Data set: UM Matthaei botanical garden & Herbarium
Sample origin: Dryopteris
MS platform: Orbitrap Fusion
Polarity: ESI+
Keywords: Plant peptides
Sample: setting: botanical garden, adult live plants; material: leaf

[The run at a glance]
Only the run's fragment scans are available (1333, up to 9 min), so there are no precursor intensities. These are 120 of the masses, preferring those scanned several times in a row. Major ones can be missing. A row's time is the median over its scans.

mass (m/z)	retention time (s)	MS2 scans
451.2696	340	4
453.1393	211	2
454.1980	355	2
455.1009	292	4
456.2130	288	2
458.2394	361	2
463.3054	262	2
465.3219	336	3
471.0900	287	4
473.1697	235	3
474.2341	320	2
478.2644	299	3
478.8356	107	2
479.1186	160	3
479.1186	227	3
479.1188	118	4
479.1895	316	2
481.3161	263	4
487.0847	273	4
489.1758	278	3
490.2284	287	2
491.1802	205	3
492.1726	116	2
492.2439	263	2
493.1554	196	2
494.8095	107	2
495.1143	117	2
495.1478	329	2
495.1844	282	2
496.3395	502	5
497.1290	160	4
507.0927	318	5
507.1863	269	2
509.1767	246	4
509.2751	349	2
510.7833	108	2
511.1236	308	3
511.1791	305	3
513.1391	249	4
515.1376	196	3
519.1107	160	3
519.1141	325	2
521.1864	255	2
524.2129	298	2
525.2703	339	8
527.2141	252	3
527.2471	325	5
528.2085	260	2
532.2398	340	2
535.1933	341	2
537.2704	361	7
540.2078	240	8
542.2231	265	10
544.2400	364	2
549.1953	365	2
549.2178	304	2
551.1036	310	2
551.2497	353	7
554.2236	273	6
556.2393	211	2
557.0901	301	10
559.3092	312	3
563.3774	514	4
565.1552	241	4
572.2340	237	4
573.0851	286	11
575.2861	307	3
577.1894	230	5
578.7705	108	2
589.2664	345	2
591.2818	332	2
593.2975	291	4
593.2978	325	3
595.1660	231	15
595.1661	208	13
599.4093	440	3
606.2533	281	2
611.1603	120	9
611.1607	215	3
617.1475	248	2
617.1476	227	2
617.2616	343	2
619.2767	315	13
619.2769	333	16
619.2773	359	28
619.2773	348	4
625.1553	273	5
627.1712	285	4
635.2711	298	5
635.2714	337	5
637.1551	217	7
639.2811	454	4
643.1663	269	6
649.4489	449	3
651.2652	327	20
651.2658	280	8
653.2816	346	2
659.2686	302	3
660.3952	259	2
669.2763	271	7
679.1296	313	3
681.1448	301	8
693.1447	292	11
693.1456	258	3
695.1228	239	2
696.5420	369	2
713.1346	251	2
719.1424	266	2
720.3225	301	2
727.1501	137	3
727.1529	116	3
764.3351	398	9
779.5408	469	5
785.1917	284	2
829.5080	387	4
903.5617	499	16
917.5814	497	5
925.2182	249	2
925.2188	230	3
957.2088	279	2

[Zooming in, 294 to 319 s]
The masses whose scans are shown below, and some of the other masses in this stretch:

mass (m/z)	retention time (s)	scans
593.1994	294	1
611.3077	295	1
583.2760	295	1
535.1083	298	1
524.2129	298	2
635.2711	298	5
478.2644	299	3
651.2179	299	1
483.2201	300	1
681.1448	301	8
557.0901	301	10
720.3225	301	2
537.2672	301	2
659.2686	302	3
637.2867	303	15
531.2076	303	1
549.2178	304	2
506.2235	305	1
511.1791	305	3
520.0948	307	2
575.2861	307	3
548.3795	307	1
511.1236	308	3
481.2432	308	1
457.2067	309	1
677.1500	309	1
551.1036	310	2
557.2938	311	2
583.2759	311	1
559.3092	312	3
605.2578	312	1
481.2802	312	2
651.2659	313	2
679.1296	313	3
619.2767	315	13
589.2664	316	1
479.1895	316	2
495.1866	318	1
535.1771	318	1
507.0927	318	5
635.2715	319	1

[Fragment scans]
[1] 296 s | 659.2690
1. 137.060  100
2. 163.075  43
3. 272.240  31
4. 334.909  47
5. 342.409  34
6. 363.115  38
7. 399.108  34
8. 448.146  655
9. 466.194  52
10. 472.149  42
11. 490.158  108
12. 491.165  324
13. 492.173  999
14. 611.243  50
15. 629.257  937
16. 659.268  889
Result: Losses from the precursor: CH2O to 629.257. Fragments with one fitting formula: 137.060 C8H9O2+.

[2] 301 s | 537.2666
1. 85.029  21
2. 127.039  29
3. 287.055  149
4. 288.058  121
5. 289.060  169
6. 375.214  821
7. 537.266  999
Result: Ion C26H42NaO10+, likely [M+Na]+ of C26H42O10; structure open. This scan alone may not settle the call. (p = 0.83).
Fragment ions:
- m/z 287.055 C15H11O6+
- m/z 375.214 C20H32NaO5+
- m/z 537.266 C26H42NaO10+ (precursor)

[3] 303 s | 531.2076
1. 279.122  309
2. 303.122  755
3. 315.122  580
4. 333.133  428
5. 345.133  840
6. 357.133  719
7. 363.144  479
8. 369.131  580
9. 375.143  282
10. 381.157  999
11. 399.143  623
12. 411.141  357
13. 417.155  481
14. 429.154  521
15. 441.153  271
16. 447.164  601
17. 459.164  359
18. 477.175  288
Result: Best ion formula, uncertain: C24H35O13+. This ion alone may not settle the call. (p = 0.65).
Fragment ions:
- m/z 279.122 C15H19O5+
- m/z 303.122 C17H19O5+
- m/z 333.133 C18H21O6+
- m/z 363.144 C19H23O7+
- m/z 399.143 C22H23O7+
- m/z 417.155 C22H25O8+
- m/z 429.154 C23H25O8+
- m/z 441.153 C24H25O8+
- m/z 447.164 C23H27O9+
- m/z 459.164 C24H27O9+
- m/z 477.175 C24H29O10+

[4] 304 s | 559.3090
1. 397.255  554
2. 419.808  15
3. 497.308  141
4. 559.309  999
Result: Best ion formula, uncertain: C26H48NaO11+. (p = 0.81).
Fragment ions:
- m/z 397.255 C20H38NaO6+
- m/z 497.308 C25H46NaO8+
- m/z 559.309 C26H48NaO11+ (precursor)
Possible structures for C26H48O11 [M+Na]+ (probability):
- glas#24, CC(CCCCCCCCCCCC(=O)OC1OC(CO)C(O)C(O)C1O)OC1OC(C)C(O)CC1O (12%)
- other (88%)

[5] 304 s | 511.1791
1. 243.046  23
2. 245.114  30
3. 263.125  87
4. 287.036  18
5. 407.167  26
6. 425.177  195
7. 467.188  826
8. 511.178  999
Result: Ion C22H32NaO12+, likely [M+Na]+ of C22H32O12; structure open. (p = 0.97).
Fragment ions:
- m/z 263.125 C13H20NaO4+
- m/z 425.177 C19H30NaO9+
- m/z 467.188 C21H32NaO10+
- m/z 511.178 C22H32NaO12+ (precursor)

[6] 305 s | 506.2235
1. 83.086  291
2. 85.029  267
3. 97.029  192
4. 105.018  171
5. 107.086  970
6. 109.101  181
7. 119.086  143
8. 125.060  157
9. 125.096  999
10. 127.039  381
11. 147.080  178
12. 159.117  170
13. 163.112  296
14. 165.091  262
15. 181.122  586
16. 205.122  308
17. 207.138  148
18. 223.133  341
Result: Appears at about the same time as scan 5, and the two masses fit one molecule, C22H32O12, as [M+Na]+ there and [M+NH4]+ here. That would make the ion C22H36NO12+.
Fragment ions:
- m/z 83.086 C6H11+
- m/z 85.029 C4H5O2+
- m/z 97.029 C5H5O2+
- m/z 105.018 C3H5O4+
- m/z 107.086 C8H11+
- m/z 109.101 C8H13+
- m/z 119.086 C9H11+
- m/z 125.060 C7H9O2+
- m/z 125.096 C8H13O+
- m/z 127.039 C6H7O3+
- m/z 147.080 C10H11O+
- m/z 159.117 C12H15+
- m/z 163.112 C11H15O+
- m/z 165.091 C10H13O2+
- m/z 181.122 C11H17O2+
- m/z 205.122 C13H17O2+
- m/z 207.138 C13H19O2+
- m/z 223.133 C13H19O3+

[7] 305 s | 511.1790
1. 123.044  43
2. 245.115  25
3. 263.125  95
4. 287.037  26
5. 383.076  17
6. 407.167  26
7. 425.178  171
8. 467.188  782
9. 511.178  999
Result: Ion C22H32NaO12+, likely [M+Na]+ of C22H32O12; structure open. (p = 0.96).
Fragment ions:
- m/z 123.044 C7H7O2+
- m/z 263.125 C13H20NaO4+
- m/z 425.178 C19H30NaO9+
- m/z 467.188 C21H32NaO10+
- m/z 511.178 C22H32NaO12+ (precursor)

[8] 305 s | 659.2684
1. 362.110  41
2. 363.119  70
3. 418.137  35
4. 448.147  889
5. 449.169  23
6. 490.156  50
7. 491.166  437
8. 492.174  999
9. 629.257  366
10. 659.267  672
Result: Formula C37H32F2N8O2 ([M+H]+), rings plus double bonds: 25. No structure assigned.
Fragment ions:
- m/z 362.110 C21H14F2N3O+
- m/z 363.119 C23H17F2O2+
- m/z 490.156 C33H20N3O2+
- m/z 491.166 C33H20FN4+
- m/z 492.174 C28H20F2N7+
- m/z 629.257 C36H31F2N8O+
- m/z 659.267 C37H33F2N8O2+ (precursor)

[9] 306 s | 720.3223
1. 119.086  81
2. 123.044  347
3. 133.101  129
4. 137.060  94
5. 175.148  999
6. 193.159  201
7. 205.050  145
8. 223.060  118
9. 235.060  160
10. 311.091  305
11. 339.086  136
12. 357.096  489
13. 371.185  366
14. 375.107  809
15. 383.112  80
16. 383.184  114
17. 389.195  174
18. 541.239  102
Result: Ion C36H50NO14+, likely [M+NH4]+ of C36H46O14; structure open. This scan alone may not settle the call. (p = 0.78).
Fragment ions:
- m/z 119.086 C9H11+
- m/z 123.044 C7H7O2+
- m/z 133.101 C10H13+
- m/z 137.060 C8H9O2+
- m/z 175.148 C13H19+
- m/z 193.159 C13H21O+
- m/z 205.050 C11H9O4+
- m/z 223.060 C11H11O5+
- m/z 235.060 C12H11O5+
- m/z 311.091 C18H15O5+
- m/z 339.086 C19H15O6+
- m/z 357.096 C19H17O7+
- m/z 371.185 C22H27O5+
- m/z 375.107 C19H19O8+
- m/z 383.112 C21H19O7+
- m/z 383.184 C23H27O5+

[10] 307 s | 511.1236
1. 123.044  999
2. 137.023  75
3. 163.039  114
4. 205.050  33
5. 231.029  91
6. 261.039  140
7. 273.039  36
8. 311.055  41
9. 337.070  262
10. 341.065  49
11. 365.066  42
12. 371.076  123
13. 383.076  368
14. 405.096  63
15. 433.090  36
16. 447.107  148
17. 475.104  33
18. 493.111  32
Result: The ion is C26H23O11+. (p = 0.99).
Fragment ions:
- m/z 123.044 C7H7O2+
- m/z 137.023 C7H5O3+
- m/z 163.039 C9H7O3+
- m/z 231.029 C12H7O5+
- m/z 261.039 C13H9O6+
- m/z 311.055 C17H11O6+
- m/z 337.070 C19H13O6+
- m/z 341.065 C18H13O7+
- m/z 365.066 C20H13O7+
- m/z 371.076 C19H15O8+
- m/z 383.076 C20H15O8+
- m/z 405.096 C23H17O7+
- m/z 447.107 C25H19O8+

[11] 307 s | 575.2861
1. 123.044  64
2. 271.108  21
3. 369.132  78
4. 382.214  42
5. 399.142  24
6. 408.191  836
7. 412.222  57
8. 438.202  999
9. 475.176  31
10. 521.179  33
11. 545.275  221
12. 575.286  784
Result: Best ion formula, uncertain: C32H39N4O6+. (p = 0.63).
Fragment ions:
- m/z 123.044 C7H7O2+
- m/z 408.191 C23H26N3O4+
- m/z 438.202 C24H28N3O5+
- m/z 545.275 C31H37N4O5+
- m/z 575.286 C32H39N4O6+ (precursor)

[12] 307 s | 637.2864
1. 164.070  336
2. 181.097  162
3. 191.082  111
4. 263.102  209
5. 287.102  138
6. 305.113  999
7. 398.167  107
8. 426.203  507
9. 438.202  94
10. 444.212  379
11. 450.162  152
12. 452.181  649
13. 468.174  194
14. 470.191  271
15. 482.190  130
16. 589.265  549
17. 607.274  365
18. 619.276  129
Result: Ion C33H41N4O9+, likely [M+H]+ of C33H40N4O9; structure open. This scan alone may not settle the call. (p = 0.73).
Fragment ions:
- m/z 164.070 C9H10NO2+
- m/z 181.097 C9H13N2O2+
- m/z 191.082 C10H11N2O2+
- m/z 263.102 C13H15N2O4+
- m/z 287.102 C15H15N2O4+
- m/z 305.113 C15H17N2O5+
- m/z 398.167 C30H22O+•
- m/z 438.202 C24H28N3O5+
- m/z 444.212 C23H30N3O6+
- m/z 450.162 C21H26N2O9+•
- m/z 452.181 C24H26N3O6+
- m/z 470.191 C24H28N3O7+
- m/z 589.265 C32H37N4O7+
- m/z 619.276 C33H39N4O8+

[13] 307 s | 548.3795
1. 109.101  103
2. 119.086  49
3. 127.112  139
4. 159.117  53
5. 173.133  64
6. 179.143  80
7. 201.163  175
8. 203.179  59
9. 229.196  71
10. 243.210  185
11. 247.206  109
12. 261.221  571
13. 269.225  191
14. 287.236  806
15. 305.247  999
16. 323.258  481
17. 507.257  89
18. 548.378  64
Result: Fragments with one fitting formula: 173.133 C13H17+, 159.117 C12H15+, 127.112 C8H15O+, 109.101 C8H13+.

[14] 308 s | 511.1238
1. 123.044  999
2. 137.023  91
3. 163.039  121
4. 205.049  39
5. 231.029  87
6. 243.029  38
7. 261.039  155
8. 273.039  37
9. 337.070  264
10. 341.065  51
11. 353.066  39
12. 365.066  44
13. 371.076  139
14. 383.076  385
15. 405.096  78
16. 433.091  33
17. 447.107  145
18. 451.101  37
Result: The ion is C26H23O11+. (p = 0.99).
Fragment ions:
- m/z 123.044 C7H7O2+
- m/z 137.023 C7H5O3+
- m/z 163.039 C9H7O3+
- m/z 231.029 C12H7O5+
- m/z 261.039 C13H9O6+
- m/z 337.070 C19H13O6+
- m/z 341.065 C18H13O7+
- m/z 365.066 C20H13O7+
- m/z 371.076 C19H15O8+
- m/z 383.076 C20H15O8+
- m/z 405.096 C23H17O7+
- m/z 447.107 C25H19O8+

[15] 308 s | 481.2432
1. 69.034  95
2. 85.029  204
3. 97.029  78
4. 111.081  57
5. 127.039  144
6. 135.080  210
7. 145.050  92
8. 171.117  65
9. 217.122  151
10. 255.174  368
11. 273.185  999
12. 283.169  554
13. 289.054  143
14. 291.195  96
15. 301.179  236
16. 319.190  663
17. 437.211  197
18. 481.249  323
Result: Losses from the precursor: C6H10O5 to 319.190, C6H12O6 to 301.179. Ranked ion formulas (unconfirmed): C25H37O9+, score 0.81. Top candidate: [M+H]+ of C25H36O9. Under C25H37O9+: assigned product ions: 319.190 C19H27O4+, 301.179 C19H25O3+, 291.195 C18H27O3+, 283.169 C19H23O2+, 273.185 C18H25O2+, 255.174 C18H23O+, 217.122 C14H17O2+, 171.117 C13H15+, 145.050 C6H9O4+, 135.080 C9H11O+, 127.039 C6H7O3+, 111.081 C7H11O+, 97.029 C5H5O2+, 85.029 C4H5O2+, 69.034 C4H5O+.

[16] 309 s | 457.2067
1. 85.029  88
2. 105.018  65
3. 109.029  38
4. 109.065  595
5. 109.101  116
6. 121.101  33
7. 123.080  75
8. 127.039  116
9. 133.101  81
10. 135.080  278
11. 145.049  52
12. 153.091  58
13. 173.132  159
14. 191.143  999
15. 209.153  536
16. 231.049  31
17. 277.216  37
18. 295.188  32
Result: Ion C22H33O10+, likely [M+H]+ of C22H32O10; structure open. (p = 0.90).
Fragment ions:
- m/z 85.029 C4H5O2+
- m/z 105.018 C3H5O4+
- m/z 109.065 C7H9O+
- m/z 109.101 C8H13+
- m/z 123.080 C8H11O+
- m/z 127.039 C6H7O3+
- m/z 133.101 C10H13+
- m/z 135.080 C9H11O+
- m/z 145.049 C6H9O4+
- m/z 153.091 C9H13O2+
- m/z 173.132 C13H17+
- m/z 191.143 C13H19O+
- m/z 209.153 C13H21O2+
Possible structures for C22H32O10 [M+H]+ (probability):
- CC1=CC(=O)CC(C)(C)C1C=CC(C)OC1OC(COC(=O)CC(=O)O)C(O)C(O)C1O (in silico) (8%)
- CC(=O)C=CC1=C(C)CC(OC2OC(COC(=O)CC(=O)O)C(O)C(O)C2O)CC1(C)C (in silico) (4%)
- other (88%)

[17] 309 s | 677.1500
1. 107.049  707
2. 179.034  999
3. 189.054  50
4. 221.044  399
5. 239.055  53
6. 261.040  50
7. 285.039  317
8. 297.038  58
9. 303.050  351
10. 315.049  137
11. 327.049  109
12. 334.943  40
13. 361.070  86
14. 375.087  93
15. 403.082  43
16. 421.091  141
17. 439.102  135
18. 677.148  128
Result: Ranked ion formulas (unconfirmed): C34H29O15+, score 0.90. Top candidate: [M+H]+ of C34H28O15. Under C34H29O15+: assigned product ions: 439.102 C23H19O9+, 421.091 C23H17O8+, 403.082 C23H15O7+, 375.087 C22H15O6+, 361.070 C21H13O6+, 327.049 C17H11O7+, 315.049 C16H11O7+, 303.050 C15H11O7+, 297.038 C16H9O6+, 285.039 C15H9O6+, 261.040 C13H9O6+, 239.055 C11H11O6+, 221.044 C11H9O5+, 189.054 C11H9O3+, 179.034 C9H7O4+, 107.049 C7H7O+.

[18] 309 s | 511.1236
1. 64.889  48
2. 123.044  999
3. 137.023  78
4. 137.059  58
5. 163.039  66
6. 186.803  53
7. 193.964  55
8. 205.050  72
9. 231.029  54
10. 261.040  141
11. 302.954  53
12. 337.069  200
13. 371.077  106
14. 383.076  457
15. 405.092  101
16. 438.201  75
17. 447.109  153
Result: Ion C26H23O11+, likely [M+H]+ of C26H22O11; structure open. (p = 0.94).
Fragment ions:
- m/z 123.044 C7H7O2+
- m/z 137.023 C7H5O3+
- m/z 137.059 C8H9O2+
- m/z 163.039 C9H7O3+
- m/z 205.050 C11H9O4+
- m/z 231.029 C12H7O5+
- m/z 261.040 C13H9O6+
- m/z 383.076 C20H15O8+
- m/z 447.109 C25H19O8+

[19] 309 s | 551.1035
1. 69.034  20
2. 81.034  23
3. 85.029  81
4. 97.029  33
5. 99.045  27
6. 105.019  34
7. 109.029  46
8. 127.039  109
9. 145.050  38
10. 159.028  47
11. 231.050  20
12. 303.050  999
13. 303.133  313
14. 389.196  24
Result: Level 2: Quercetin 3-O-malonylglucoside | C24H22O15 | [M+H]+ | C1(O)C(COC(=O)CC(=O)O)OC(Oc2c(-c3ccc(O)c(O)c3)oc3cc(O)cc(O)c3c2=O)C(O)C1O Isomers are not excluded.
Fragment ions:
- m/z 69.034 C4H5O+
- m/z 81.034 C5H5O+
- m/z 85.029 C4H5O2+
- m/z 97.029 C5H5O2+
- m/z 99.045 C5H7O2+
- m/z 105.019 C3H5O4+
- m/z 109.029 C6H5O2+
- m/z 127.039 C6H7O3+
- m/z 145.050 C6H9O4+
- m/z 159.028 C6H7O5+
- m/z 231.050 C9H11O7+
- m/z 303.050 C15H11O7+

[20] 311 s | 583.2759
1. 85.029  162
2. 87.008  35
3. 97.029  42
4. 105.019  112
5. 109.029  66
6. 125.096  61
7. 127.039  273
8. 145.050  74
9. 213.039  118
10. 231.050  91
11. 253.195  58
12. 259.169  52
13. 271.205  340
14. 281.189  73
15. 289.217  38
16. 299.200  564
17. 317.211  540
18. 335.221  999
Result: Best ion formula, uncertain: C29H43O12+. (p = 0.66).
Fragment ions:
- m/z 85.029 C4H5O2+
- m/z 97.029 C5H5O2+
- m/z 105.019 C3H5O4+
- m/z 109.029 C6H5O2+
- m/z 125.096 C8H13O+
- m/z 127.039 C6H7O3+
- m/z 145.050 C6H9O4+
- m/z 213.039 C9H9O6+
- m/z 231.050 C9H11O7+
- m/z 253.195 C19H25+
- m/z 259.169 C17H23O2+
- m/z 271.205 C19H27O+
- m/z 281.189 C20H25O+
- m/z 299.200 C20H27O2+
- m/z 317.211 C20H29O3+
- m/z 335.221 C20H31O4+

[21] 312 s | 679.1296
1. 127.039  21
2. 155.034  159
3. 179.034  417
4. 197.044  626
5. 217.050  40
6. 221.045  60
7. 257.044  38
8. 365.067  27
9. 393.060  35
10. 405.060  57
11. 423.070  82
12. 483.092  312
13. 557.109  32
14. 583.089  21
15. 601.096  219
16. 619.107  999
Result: Ion C33H27O16+; neutral C33H26O16, RDBE 21; structure open.
Fragment ions:
- m/z 155.034 C7H7O4+
- m/z 179.034 C9H7O4+
- m/z 197.044 C9H9O5+
- m/z 221.045 C11H9O5+
- m/z 405.060 C22H13O8+
- m/z 423.070 C22H15O9+
- m/z 483.092 C24H19O11+
- m/z 601.096 C31H21O13+
- m/z 619.107 C31H23O14+

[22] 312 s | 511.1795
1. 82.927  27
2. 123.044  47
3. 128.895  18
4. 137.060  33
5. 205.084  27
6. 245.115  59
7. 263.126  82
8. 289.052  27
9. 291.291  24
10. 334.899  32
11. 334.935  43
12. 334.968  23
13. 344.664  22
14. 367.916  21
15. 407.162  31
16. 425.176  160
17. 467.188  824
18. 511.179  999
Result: Ion C22H32NaO12+, likely [M+Na]+ of C22H32O12; structure open. (p = 0.94).
Fragment ions:
- m/z 123.044 C7H7O2+
- m/z 137.060 C8H9O2+
- m/z 245.115 C13H18NaO3+
- m/z 263.126 C13H20NaO4+
- m/z 467.188 C21H32NaO10+
- m/z 511.179 C22H32NaO12+ (precursor)

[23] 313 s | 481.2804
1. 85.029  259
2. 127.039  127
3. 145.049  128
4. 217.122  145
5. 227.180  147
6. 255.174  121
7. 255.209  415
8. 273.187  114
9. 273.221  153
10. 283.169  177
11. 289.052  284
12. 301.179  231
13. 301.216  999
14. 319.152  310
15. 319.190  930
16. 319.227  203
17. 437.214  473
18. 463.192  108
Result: The ion is C26H41O8+. This scan alone may not settle the call. (p = 0.98).
Fragment ions:
- m/z 85.029 C4H5O2+
- m/z 127.039 C6H7O3+
- m/z 145.049 C6H9O4+
- m/z 217.122 C14H17O2+
- m/z 227.180 C17H23+
- m/z 255.174 C18H23O+
- m/z 273.221 C19H29O+
- m/z 301.179 C19H25O3+
- m/z 301.216 C20H29O2+
- m/z 319.190 C19H27O4+
- m/z 319.227 C20H31O3+

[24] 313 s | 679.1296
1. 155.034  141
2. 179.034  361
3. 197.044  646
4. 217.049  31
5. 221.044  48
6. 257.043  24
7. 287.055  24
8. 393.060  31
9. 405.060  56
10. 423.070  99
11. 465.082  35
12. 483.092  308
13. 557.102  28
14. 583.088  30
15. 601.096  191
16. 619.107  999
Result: Best formula C33H26O16 as [M+H]+; not identified further.
Fragment ions:
- m/z 155.034 C7H7O4+
- m/z 179.034 C9H7O4+
- m/z 197.044 C9H9O5+
- m/z 221.044 C11H9O5+
- m/z 405.060 C22H13O8+
- m/z 423.070 C22H15O9+
- m/z 483.092 C24H19O11+
- m/z 601.096 C31H21O13+
- m/z 619.107 C31H23O14+

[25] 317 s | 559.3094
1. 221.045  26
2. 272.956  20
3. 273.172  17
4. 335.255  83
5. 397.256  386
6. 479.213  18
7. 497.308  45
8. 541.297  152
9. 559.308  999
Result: Best ion formula, uncertain: C26H48NaO11+. (p = 0.54).
Fragment ions:
- m/z 221.045 C11H9O5+
- m/z 335.255 C19H36NaO3+
- m/z 397.256 C20H38NaO6+
- m/z 497.308 C25H46NaO8+
- m/z 541.297 C26H46NaO10+
- m/z 559.308 C26H48NaO11+ (precursor)

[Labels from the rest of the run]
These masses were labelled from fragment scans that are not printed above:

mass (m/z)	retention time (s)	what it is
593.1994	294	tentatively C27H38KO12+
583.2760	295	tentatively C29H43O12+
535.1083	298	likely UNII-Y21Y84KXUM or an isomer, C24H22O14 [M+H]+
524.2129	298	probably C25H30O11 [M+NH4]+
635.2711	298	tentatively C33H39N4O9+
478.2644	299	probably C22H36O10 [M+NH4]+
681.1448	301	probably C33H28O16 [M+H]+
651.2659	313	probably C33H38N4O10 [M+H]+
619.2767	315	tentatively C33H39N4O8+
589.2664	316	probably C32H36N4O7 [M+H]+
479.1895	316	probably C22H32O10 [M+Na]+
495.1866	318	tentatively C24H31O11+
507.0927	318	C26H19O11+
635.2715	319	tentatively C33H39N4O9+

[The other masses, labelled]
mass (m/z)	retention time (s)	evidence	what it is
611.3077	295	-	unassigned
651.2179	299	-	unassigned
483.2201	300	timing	probably [M+Na]+ of the molecule that gives 478.2644 (C22H36O10)
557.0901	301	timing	probably [M+Na]+ of the molecule that gives 535.1083 (likely UNII-Y21Y84KXUM or an isomer)
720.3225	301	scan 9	probably C36H46O14 [M+NH4]+
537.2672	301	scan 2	probably C26H42O10 [M+Na]+
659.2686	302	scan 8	probably C37H32F2N8O2 [M+H]+
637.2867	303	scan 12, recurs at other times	probably C33H40N4O9 [M+H]+ (perhaps background, or a peak's tail)
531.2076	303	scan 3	tentatively C24H35O13+
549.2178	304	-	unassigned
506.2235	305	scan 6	probably C22H32O12 [M+NH4]+
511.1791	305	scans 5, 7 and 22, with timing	probably [M+Na]+ of the molecule that gives 506.2235 (C22H32O12)
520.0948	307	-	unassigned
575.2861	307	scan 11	tentatively C32H39N4O6+
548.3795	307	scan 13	unassigned
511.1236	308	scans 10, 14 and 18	probably C26H22O11 [M+H]+
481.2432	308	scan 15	unassigned
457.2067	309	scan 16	probably C22H32O10 [M+H]+
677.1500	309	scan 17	unassigned
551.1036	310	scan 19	putatively Quercetin 3-O-malonylglucoside or an isomer, C24H22O15 [M+H]+
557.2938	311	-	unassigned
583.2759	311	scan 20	tentatively C29H43O12+
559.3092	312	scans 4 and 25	tentatively C26H48NaO11+
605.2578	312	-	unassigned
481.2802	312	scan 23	probably C26H41O8+
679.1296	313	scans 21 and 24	probably C33H26O16 [M+H]+
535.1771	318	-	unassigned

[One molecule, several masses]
- At 298 s, 2 masses probably come from one molecule, likely UNII-Y21Y84KXUM or an isomer (C24H22O14): 535.1083 [M+H]+ and 557.0901 [M+Na]+.
- At 299 s, 2 masses probably come from one molecule, C22H36O10: 478.2644 [M+NH4]+ and 483.2201 [M+Na]+.
- At 305 s, 2 masses probably come from one molecule, C22H32O12: 506.2235 [M+NH4]+ and 511.1791 [M+Na]+.